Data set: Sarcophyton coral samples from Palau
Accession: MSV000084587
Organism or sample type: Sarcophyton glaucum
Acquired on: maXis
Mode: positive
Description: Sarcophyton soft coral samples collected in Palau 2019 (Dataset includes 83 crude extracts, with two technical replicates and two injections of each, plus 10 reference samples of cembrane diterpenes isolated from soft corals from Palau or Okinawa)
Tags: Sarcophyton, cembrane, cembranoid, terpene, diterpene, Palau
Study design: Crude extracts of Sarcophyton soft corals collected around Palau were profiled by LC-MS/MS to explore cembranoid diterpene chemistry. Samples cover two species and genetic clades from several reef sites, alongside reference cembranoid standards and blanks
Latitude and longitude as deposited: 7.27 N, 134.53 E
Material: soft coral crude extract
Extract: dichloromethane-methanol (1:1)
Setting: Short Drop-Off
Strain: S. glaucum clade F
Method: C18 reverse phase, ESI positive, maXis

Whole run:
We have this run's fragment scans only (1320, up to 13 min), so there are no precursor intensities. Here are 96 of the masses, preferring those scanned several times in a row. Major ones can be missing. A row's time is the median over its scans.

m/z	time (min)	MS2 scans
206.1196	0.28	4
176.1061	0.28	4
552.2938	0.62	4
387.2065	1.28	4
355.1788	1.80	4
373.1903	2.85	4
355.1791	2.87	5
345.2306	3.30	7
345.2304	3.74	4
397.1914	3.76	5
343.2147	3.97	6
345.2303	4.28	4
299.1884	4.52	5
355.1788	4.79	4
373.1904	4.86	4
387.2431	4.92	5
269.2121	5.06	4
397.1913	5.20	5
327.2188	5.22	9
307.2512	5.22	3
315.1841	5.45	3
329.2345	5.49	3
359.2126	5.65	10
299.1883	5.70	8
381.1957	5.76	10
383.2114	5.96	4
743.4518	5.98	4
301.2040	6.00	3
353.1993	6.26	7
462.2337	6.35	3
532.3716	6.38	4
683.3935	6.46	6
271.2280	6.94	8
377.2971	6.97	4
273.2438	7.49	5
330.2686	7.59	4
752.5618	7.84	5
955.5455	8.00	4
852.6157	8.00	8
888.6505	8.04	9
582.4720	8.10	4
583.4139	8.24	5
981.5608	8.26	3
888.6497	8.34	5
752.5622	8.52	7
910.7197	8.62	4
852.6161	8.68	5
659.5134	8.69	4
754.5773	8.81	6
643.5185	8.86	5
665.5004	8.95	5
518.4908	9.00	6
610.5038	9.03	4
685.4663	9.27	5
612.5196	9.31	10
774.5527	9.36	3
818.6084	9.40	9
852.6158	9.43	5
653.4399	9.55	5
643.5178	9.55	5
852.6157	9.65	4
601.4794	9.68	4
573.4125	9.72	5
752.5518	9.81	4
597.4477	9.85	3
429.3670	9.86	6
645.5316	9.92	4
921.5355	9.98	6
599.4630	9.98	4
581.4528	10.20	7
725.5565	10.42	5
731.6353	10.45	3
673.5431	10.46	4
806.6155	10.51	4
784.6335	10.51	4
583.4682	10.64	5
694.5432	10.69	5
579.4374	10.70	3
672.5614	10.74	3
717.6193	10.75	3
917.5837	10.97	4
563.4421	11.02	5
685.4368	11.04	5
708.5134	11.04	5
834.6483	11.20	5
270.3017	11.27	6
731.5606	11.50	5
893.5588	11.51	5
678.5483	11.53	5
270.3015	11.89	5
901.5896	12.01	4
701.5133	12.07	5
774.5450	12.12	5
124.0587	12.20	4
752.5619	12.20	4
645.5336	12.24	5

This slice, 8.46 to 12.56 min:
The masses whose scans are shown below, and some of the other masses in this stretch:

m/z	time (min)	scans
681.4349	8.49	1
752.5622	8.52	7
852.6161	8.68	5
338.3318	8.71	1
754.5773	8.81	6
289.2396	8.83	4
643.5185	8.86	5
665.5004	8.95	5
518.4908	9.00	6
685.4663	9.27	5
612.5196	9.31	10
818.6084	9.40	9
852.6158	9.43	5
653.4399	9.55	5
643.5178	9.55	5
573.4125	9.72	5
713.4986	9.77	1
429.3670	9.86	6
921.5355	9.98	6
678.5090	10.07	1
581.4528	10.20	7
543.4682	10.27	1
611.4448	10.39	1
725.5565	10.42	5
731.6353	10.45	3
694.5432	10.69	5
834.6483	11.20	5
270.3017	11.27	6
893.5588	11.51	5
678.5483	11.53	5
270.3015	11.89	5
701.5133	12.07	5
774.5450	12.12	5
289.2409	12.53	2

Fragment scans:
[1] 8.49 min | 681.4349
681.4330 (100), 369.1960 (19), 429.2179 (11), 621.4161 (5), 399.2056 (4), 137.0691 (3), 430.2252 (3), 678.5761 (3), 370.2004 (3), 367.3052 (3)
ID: No formula scored well. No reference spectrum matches.

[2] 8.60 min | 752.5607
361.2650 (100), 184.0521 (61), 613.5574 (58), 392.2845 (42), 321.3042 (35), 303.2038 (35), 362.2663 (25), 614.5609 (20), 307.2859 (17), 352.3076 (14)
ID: No formula scored well. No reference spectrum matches.

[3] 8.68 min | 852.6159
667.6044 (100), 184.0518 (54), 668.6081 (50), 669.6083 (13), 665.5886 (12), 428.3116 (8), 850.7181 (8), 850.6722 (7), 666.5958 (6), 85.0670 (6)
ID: Ion formula probably C48H87NO9P+. Confidence 0.52.
Fragment ions: m/z 665.5886 C45H77O3+; m/z 666.5958 C41H81NO3P+; m/z 667.6044 C45H79O3+; m/z 668.6081 C41H83NO3P+

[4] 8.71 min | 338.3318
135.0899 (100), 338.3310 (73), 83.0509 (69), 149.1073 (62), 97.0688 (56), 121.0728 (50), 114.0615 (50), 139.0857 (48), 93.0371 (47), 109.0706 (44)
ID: No formula scored well. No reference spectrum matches.

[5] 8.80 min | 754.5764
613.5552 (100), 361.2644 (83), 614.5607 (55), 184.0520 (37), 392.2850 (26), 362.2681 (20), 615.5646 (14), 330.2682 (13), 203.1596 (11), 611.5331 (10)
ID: Ion formula probably C43H81NO7P+. Confidence 0.52.
Fragment ions: m/z 613.5552 C41H73O3+

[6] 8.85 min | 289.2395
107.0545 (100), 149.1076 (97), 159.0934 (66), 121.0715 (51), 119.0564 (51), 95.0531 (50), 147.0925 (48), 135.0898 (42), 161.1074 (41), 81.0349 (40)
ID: By mass alone: 161.1074 C10H13N2+, 149.1076 C9H13N2+. No formula scored well. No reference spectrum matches.

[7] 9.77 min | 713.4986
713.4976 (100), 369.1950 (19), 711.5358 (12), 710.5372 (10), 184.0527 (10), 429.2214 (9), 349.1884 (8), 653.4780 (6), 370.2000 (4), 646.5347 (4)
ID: Neutral losses: C2H4O2 to 653.4780. No formula scored well. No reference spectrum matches.

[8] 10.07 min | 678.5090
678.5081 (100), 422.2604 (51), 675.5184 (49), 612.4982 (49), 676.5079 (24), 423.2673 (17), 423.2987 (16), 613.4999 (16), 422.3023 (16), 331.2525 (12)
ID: No formula scored well. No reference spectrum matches.

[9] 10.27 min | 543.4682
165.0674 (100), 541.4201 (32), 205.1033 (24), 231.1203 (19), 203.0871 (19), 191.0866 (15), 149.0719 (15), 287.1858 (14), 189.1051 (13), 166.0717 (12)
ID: No formula scored well. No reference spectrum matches.

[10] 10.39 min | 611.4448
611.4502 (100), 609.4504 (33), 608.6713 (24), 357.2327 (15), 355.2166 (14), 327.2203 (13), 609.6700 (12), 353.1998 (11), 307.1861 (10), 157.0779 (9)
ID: No formula scored well. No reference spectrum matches.

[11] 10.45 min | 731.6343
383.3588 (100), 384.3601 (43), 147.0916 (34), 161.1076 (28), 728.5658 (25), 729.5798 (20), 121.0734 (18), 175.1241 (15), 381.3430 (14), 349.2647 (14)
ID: By mass alone: 161.1076 C10H13N2+, 147.0916 C9H11N2+. No formula scored well. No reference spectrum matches.

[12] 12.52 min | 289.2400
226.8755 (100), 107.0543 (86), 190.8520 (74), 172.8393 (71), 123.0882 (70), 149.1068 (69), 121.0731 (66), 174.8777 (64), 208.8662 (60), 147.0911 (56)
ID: By mass alone: 149.1068 C9H13N2+, 147.0911 C9H11N2+. No formula scored well. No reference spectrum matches.

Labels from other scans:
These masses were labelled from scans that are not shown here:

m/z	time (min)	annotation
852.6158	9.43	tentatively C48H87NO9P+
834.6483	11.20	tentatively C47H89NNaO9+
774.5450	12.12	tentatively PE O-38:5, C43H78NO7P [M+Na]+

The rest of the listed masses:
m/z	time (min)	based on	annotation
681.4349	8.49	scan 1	unassigned
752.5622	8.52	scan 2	unassigned
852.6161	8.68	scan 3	tentatively C48H87NO9P+
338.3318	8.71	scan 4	unassigned
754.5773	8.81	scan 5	tentatively C43H81NO7P+
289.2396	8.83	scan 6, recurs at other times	unassigned (perhaps background, or a peak's tail)
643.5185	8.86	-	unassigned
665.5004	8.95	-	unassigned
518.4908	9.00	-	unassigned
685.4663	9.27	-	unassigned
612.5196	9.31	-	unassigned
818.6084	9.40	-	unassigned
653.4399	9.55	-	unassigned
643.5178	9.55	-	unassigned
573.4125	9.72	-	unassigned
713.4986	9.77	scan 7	unassigned
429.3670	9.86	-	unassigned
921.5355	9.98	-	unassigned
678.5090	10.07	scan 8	unassigned
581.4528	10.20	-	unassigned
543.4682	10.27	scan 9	unassigned
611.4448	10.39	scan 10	unassigned
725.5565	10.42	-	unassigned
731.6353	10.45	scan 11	unassigned
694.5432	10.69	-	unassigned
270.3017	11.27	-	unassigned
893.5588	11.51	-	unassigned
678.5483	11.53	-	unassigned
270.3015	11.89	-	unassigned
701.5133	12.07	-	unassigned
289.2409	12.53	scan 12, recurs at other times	unassigned (perhaps background, or a peak's tail)